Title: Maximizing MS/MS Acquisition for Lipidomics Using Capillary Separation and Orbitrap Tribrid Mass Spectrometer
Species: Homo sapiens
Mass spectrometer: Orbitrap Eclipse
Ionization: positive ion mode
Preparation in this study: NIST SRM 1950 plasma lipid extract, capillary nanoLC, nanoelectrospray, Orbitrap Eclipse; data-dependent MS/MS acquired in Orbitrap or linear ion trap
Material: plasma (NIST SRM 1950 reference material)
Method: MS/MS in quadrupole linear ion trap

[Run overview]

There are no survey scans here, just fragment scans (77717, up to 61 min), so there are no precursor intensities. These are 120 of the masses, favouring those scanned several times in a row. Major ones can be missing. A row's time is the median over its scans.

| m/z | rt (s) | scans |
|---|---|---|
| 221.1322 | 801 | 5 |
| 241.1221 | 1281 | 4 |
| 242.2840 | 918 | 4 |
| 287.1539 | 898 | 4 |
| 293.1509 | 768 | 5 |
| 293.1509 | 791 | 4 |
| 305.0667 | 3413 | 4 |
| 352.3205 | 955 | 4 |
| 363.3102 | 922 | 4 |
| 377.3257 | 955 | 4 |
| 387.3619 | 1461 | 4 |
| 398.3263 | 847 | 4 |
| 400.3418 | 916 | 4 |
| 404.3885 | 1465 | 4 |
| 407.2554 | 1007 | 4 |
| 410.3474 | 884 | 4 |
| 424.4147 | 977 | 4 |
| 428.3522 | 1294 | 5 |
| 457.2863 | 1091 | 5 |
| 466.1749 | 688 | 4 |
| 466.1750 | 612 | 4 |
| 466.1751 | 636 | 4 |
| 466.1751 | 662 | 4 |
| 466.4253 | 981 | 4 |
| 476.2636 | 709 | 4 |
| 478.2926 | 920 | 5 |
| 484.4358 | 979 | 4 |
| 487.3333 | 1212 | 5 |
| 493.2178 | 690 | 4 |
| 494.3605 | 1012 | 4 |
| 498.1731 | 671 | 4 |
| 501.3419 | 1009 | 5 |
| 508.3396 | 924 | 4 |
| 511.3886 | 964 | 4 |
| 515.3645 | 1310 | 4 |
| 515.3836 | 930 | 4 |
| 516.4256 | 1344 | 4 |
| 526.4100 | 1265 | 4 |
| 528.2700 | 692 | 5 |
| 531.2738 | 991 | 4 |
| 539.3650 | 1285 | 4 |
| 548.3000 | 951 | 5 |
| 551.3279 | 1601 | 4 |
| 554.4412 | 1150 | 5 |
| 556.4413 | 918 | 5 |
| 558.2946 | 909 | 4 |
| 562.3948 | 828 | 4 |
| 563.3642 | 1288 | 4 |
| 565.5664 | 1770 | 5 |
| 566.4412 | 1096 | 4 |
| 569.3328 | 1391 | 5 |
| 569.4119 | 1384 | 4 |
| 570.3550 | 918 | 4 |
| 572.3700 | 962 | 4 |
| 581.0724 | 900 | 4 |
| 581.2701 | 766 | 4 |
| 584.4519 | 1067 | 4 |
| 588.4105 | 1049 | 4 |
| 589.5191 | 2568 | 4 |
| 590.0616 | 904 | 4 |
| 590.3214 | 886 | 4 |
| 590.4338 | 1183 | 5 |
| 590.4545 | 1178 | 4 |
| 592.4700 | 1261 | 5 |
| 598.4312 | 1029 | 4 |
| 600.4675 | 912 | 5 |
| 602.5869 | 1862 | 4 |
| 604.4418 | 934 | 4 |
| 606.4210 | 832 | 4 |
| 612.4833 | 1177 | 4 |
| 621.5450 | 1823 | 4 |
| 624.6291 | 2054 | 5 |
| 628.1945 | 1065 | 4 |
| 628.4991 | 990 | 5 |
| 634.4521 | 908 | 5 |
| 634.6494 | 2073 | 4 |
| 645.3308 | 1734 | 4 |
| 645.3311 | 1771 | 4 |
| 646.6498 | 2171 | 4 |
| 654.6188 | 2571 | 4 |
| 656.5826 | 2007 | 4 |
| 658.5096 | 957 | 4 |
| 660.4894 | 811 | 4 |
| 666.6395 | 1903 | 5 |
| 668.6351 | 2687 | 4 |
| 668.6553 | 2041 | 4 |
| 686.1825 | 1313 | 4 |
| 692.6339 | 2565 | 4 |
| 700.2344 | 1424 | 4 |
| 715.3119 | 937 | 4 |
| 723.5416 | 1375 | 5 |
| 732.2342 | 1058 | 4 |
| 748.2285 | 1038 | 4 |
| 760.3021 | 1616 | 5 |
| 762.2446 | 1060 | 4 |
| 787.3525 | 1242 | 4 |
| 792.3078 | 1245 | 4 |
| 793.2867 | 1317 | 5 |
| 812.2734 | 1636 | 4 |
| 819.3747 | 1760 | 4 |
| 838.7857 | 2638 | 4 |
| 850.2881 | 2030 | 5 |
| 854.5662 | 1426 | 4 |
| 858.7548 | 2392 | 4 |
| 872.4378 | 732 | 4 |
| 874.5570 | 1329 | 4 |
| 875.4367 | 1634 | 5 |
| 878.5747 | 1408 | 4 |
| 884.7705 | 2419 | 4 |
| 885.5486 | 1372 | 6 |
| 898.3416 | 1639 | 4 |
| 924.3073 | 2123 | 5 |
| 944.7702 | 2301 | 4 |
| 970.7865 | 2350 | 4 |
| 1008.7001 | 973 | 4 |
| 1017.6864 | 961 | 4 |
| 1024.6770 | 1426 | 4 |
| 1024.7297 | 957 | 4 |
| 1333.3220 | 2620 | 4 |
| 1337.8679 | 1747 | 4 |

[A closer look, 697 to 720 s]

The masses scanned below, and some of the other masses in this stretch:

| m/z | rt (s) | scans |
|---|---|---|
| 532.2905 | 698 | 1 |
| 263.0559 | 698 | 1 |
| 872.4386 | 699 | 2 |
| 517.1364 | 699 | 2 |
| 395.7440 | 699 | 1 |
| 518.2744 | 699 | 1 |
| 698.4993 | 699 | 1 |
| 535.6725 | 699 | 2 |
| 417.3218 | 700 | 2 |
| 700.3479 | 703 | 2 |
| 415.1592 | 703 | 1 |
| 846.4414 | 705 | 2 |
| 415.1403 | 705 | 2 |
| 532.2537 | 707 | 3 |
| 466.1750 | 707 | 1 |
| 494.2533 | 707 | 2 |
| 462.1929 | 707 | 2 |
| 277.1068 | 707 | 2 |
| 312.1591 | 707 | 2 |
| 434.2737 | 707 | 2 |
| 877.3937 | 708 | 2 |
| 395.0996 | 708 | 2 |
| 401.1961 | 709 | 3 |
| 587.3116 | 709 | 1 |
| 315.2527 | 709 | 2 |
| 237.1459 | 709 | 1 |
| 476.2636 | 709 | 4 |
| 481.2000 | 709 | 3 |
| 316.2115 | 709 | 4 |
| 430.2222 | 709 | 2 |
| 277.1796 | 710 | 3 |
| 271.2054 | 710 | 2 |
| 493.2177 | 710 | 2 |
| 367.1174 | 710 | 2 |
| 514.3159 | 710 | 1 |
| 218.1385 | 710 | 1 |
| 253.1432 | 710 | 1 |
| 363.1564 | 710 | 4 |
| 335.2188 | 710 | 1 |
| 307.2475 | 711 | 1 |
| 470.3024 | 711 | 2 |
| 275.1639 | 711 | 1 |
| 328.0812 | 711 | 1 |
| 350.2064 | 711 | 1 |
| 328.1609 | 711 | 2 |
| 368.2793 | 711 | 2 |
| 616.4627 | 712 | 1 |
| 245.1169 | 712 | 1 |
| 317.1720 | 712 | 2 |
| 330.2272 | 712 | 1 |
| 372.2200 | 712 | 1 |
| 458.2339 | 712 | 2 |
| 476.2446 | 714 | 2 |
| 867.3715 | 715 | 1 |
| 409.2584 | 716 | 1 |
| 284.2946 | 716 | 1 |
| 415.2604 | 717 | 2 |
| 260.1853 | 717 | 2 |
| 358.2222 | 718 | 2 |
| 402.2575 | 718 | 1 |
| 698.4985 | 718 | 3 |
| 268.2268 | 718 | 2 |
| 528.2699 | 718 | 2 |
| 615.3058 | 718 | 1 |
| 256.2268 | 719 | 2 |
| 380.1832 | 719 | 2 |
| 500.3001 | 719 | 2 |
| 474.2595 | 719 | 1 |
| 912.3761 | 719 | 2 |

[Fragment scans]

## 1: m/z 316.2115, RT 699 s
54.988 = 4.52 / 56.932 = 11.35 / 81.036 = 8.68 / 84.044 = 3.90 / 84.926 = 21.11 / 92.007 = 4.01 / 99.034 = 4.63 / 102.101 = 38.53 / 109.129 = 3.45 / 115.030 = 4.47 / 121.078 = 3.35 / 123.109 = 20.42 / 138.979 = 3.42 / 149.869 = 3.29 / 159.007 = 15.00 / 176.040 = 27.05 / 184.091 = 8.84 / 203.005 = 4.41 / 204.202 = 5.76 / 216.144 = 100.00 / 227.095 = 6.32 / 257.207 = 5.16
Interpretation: The ion is C16H30NO5+. This scan alone may not settle the call. Some main peaks are unassigned, so the spectrum may be mixed.

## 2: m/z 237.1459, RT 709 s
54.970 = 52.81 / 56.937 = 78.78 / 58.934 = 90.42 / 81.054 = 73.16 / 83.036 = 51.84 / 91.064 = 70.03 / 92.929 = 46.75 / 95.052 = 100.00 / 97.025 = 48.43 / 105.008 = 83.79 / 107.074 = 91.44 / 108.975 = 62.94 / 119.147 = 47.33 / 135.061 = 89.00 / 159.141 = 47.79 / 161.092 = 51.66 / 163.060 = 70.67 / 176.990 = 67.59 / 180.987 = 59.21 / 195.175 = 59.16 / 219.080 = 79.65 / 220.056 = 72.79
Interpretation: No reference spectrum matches. Formula: undetermined.

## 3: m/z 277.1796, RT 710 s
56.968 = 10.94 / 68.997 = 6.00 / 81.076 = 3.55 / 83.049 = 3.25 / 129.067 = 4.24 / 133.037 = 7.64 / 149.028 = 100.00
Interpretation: Best ion formula, uncertain: C17H25O3+. Another ion of the same compound would help confirm this. Some main peaks are unassigned, so the spectrum may be mixed.

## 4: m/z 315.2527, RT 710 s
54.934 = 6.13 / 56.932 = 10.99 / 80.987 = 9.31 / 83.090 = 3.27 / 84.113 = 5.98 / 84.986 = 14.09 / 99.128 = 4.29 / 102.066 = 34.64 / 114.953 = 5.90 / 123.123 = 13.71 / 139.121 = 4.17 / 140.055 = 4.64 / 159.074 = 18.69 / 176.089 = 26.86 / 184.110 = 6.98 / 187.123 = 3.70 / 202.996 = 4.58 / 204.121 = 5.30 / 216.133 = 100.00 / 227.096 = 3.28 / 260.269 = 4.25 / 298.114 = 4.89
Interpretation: The ion is C18H35O4+. This scan alone may not settle the call. Some main peaks are unassigned, so the spectrum may be mixed.

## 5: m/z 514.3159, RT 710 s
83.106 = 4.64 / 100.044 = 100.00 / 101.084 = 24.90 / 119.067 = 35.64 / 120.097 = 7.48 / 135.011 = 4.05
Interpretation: Best ion formula, uncertain: C30H44NO6+. This scan alone may not settle the call. Some main peaks are unassigned, so the spectrum may be mixed.

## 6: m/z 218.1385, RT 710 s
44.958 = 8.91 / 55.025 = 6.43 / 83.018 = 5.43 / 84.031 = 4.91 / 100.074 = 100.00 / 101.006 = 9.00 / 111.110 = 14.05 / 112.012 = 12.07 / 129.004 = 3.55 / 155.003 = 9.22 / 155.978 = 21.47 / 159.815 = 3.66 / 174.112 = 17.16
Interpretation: Best ion formula, uncertain: C10H20NO4+.

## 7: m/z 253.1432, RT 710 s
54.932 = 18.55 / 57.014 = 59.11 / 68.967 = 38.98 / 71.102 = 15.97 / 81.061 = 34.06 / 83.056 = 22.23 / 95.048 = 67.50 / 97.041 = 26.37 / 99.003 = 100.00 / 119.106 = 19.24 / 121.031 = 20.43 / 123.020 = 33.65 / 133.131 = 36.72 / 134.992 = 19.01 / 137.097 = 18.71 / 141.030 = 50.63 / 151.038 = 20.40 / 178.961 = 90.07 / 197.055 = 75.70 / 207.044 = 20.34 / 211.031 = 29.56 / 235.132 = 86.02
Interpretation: Best ion formula, uncertain: C14H21O4+. Some main peaks are unassigned, so the spectrum may be mixed.

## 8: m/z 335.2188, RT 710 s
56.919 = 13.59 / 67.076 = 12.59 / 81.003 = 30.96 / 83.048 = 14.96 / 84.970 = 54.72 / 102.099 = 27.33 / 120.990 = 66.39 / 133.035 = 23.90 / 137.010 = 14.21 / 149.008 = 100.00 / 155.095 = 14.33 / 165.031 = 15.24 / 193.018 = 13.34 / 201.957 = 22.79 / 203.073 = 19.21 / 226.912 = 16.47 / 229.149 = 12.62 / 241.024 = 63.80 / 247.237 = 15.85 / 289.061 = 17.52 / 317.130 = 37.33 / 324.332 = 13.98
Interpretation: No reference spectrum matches. Formula: undetermined.

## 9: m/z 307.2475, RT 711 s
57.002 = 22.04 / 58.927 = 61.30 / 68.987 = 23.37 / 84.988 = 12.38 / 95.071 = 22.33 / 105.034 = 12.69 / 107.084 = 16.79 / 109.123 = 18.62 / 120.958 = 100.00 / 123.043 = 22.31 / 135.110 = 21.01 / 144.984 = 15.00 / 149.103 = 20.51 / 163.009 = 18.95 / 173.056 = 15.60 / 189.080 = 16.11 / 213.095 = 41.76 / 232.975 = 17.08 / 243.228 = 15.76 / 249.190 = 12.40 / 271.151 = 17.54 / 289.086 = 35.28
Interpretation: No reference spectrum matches. Formula: undetermined.

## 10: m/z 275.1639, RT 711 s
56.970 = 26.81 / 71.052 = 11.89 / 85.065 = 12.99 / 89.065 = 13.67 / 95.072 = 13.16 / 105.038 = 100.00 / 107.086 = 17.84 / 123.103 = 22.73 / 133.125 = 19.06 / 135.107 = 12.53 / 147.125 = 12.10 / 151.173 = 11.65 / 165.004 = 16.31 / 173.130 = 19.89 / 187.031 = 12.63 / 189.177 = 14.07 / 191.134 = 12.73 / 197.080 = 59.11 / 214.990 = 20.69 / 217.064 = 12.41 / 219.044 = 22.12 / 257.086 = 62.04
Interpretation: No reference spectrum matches. Formula: undetermined.

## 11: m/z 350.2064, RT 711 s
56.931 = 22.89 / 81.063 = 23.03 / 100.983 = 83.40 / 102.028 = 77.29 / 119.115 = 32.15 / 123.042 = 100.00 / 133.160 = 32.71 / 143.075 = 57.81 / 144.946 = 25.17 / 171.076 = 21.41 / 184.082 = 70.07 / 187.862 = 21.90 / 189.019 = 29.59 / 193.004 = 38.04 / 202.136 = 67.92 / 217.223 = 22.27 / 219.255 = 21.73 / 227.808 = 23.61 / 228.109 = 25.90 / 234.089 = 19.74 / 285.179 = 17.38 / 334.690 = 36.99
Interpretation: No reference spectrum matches. Formula: undetermined.

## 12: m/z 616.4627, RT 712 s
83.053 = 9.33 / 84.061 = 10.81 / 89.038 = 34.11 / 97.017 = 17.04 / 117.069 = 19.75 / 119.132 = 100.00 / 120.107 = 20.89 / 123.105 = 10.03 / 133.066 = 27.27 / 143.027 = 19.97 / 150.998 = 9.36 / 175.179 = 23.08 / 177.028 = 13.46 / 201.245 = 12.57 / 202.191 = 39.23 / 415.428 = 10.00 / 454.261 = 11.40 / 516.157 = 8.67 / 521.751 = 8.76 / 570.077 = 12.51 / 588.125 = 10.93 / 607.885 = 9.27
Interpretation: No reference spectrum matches. Formula: undetermined.

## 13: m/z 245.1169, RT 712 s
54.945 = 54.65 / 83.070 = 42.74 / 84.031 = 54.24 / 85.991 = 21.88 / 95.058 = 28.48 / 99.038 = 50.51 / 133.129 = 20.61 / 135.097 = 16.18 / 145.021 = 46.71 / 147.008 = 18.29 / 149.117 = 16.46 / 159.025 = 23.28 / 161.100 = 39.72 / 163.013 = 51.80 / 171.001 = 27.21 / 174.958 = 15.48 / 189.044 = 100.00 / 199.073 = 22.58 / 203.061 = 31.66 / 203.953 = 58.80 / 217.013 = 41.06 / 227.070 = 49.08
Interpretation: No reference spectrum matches. Formula: undetermined.

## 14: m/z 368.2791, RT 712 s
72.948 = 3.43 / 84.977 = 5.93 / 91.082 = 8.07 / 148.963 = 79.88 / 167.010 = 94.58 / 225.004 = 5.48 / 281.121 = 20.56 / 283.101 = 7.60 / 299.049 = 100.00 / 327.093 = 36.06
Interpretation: Best ion formula, uncertain: C21H38NO4+. This scan alone may not settle the call. Some main peaks are unassigned, so the spectrum may be mixed.

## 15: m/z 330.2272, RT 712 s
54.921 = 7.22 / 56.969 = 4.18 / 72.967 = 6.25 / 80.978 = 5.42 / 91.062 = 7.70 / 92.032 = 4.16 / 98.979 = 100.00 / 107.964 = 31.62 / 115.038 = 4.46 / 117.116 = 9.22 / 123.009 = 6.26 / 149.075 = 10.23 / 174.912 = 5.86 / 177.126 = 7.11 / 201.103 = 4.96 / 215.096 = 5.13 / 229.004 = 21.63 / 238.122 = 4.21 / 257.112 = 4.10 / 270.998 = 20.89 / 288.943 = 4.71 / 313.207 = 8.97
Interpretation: Best ion formula, uncertain: C17H32NO5+. Some main peaks are unassigned, so the spectrum may be mixed.

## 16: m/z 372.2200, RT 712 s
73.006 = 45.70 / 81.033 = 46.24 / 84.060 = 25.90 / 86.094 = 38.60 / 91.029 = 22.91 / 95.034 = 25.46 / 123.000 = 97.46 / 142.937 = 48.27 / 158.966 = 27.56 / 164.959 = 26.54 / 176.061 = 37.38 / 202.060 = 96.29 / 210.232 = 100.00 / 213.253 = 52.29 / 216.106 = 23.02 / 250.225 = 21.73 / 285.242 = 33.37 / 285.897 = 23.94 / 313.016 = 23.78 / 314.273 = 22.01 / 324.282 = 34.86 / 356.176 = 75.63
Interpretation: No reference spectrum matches. Formula: undetermined.

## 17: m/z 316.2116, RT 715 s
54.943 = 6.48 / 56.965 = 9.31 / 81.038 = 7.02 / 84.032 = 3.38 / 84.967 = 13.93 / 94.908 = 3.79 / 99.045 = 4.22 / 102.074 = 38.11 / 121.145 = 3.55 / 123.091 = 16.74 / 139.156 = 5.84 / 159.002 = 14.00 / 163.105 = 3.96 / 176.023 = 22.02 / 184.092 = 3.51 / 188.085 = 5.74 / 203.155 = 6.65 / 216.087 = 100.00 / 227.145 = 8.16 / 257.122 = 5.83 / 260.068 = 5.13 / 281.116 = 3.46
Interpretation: The ion is C16H30NO5+. This scan alone may not settle the call.

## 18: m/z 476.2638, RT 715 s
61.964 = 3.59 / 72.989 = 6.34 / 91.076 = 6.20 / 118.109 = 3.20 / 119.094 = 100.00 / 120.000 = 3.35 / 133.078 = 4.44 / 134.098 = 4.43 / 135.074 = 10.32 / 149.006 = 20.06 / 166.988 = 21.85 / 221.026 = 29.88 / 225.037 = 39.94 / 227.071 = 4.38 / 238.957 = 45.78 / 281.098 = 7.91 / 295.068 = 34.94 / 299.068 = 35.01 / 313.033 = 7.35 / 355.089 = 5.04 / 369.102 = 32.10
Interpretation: Reads as siloxane background ion. This scan alone may not settle the call.

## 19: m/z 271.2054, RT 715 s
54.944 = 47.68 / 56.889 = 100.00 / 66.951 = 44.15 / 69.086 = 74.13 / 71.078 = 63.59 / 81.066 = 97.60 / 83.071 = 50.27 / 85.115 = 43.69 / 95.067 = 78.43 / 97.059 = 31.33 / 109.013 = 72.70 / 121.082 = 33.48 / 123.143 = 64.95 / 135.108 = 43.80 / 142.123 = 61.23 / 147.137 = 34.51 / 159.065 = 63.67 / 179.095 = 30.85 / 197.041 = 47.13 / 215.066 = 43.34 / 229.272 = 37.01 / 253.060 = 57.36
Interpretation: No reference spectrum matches. Formula: undetermined.

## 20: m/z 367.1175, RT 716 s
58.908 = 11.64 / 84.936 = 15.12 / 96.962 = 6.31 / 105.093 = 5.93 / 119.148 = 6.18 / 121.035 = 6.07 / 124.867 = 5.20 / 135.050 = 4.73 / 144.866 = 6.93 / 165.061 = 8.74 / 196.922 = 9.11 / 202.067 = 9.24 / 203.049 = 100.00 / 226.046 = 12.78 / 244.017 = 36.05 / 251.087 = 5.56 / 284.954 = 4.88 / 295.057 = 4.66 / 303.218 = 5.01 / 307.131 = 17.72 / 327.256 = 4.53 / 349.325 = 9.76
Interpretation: Best ion formula, uncertain: C21H19O6+.
Peak assignments: 226.046: C10H10O6+•

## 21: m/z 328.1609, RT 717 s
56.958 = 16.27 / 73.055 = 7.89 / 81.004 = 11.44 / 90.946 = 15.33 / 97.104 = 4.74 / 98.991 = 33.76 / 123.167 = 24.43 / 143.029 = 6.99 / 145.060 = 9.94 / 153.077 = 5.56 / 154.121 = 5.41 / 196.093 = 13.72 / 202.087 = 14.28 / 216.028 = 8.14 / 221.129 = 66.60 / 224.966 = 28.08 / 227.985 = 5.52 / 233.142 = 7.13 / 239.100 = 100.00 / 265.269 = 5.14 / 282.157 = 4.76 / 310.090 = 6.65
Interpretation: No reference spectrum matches. Formula: undetermined.

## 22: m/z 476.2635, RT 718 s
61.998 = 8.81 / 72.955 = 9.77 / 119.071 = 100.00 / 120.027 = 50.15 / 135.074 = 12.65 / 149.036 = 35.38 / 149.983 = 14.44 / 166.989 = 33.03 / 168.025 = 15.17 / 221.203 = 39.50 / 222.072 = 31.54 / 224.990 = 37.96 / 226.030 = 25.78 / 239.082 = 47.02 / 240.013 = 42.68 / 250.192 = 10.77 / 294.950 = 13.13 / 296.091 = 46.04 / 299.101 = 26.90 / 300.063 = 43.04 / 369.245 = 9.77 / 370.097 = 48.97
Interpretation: Reads as siloxane background ion. This scan alone may not settle the call.

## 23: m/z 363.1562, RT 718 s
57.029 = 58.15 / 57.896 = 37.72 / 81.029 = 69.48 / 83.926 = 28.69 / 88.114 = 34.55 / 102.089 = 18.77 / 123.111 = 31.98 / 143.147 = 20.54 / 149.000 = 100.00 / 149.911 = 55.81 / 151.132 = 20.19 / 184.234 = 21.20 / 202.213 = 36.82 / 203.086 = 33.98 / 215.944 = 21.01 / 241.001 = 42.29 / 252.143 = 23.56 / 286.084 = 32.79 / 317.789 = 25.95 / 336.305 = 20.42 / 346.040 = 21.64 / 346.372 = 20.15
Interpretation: Best ion formula, uncertain: C21H24NaO4+. Another ion of the same compound would help confirm this. Some main peaks are unassigned, so the spectrum may be mixed.

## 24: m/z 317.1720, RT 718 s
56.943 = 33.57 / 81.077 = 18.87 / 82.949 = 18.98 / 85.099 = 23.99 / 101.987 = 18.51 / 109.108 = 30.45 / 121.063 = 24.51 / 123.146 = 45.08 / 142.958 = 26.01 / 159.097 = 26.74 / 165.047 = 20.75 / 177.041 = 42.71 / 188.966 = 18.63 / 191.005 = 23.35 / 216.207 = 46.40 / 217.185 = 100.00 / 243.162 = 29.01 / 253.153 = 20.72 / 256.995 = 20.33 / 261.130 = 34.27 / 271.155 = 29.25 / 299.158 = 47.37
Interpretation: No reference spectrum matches. Formula: undetermined.

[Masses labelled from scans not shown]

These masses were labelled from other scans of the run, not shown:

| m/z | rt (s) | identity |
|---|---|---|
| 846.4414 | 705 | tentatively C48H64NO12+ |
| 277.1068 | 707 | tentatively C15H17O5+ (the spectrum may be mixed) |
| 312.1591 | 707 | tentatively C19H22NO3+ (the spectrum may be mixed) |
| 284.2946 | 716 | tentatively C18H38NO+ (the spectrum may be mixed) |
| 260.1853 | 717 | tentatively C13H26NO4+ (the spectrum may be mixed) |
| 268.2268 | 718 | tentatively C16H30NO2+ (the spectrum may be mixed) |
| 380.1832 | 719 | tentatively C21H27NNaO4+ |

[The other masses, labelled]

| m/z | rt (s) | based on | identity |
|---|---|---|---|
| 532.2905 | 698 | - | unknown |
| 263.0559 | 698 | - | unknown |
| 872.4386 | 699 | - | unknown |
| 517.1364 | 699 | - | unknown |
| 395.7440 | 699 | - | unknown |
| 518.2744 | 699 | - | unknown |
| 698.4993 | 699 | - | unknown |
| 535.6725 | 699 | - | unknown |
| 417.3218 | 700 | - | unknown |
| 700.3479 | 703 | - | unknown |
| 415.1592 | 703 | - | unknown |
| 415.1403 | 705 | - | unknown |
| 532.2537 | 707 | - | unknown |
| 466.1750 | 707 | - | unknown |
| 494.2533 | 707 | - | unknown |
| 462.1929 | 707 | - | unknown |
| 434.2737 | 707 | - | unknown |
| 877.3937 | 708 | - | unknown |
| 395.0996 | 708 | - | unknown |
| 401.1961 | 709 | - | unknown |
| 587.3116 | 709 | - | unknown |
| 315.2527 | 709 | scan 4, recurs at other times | probably C18H35O4+ (the spectrum may be mixed) (perhaps background, or a peak's tail) |
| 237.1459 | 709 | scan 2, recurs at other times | unknown (perhaps background, or a peak's tail) |
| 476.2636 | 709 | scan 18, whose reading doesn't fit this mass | unknown |
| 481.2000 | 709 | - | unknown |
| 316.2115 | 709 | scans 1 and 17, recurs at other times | probably C16H30NO5+ (the spectrum may be mixed) (perhaps background, or a peak's tail) |
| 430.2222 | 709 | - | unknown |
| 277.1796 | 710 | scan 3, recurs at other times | tentatively C17H25O3+ (the spectrum may be mixed) (perhaps background, or a peak's tail) |
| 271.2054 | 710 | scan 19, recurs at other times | unknown (perhaps background, or a peak's tail) |
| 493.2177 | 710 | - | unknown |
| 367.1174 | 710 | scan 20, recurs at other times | tentatively C21H19O6+ (perhaps background, or a peak's tail) |
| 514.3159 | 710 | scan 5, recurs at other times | tentatively C30H44NO6+ (the spectrum may be mixed) (perhaps background, or a peak's tail) |
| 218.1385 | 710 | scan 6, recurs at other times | tentatively C10H20NO4+ (perhaps background, or a peak's tail) |
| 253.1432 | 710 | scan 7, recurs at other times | tentatively C14H21O4+ (the spectrum may be mixed) (perhaps background, or a peak's tail) |
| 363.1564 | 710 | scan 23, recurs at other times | tentatively C21H24NaO4+ (the spectrum may be mixed) (perhaps background, or a peak's tail) |
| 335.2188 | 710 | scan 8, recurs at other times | unknown (perhaps background, or a peak's tail) |
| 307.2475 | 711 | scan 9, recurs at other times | unknown (perhaps background, or a peak's tail) |
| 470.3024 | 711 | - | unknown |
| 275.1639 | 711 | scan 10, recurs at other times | unknown (perhaps background, or a peak's tail) |
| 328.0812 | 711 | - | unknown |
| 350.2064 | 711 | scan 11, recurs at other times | unknown (perhaps background, or a peak's tail) |
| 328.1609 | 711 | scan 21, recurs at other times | unknown (perhaps background, or a peak's tail) |
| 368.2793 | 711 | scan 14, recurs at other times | tentatively C21H38NO4+ (the spectrum may be mixed) (perhaps background, or a peak's tail) |
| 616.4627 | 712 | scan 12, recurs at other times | unknown (perhaps background, or a peak's tail) |
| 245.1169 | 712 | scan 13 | unknown |
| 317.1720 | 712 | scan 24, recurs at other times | unknown (perhaps background, or a peak's tail) |
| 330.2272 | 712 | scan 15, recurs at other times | tentatively C17H32NO5+ (the spectrum may be mixed) (perhaps background, or a peak's tail) |
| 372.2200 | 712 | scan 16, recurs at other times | unknown (perhaps background, or a peak's tail) |
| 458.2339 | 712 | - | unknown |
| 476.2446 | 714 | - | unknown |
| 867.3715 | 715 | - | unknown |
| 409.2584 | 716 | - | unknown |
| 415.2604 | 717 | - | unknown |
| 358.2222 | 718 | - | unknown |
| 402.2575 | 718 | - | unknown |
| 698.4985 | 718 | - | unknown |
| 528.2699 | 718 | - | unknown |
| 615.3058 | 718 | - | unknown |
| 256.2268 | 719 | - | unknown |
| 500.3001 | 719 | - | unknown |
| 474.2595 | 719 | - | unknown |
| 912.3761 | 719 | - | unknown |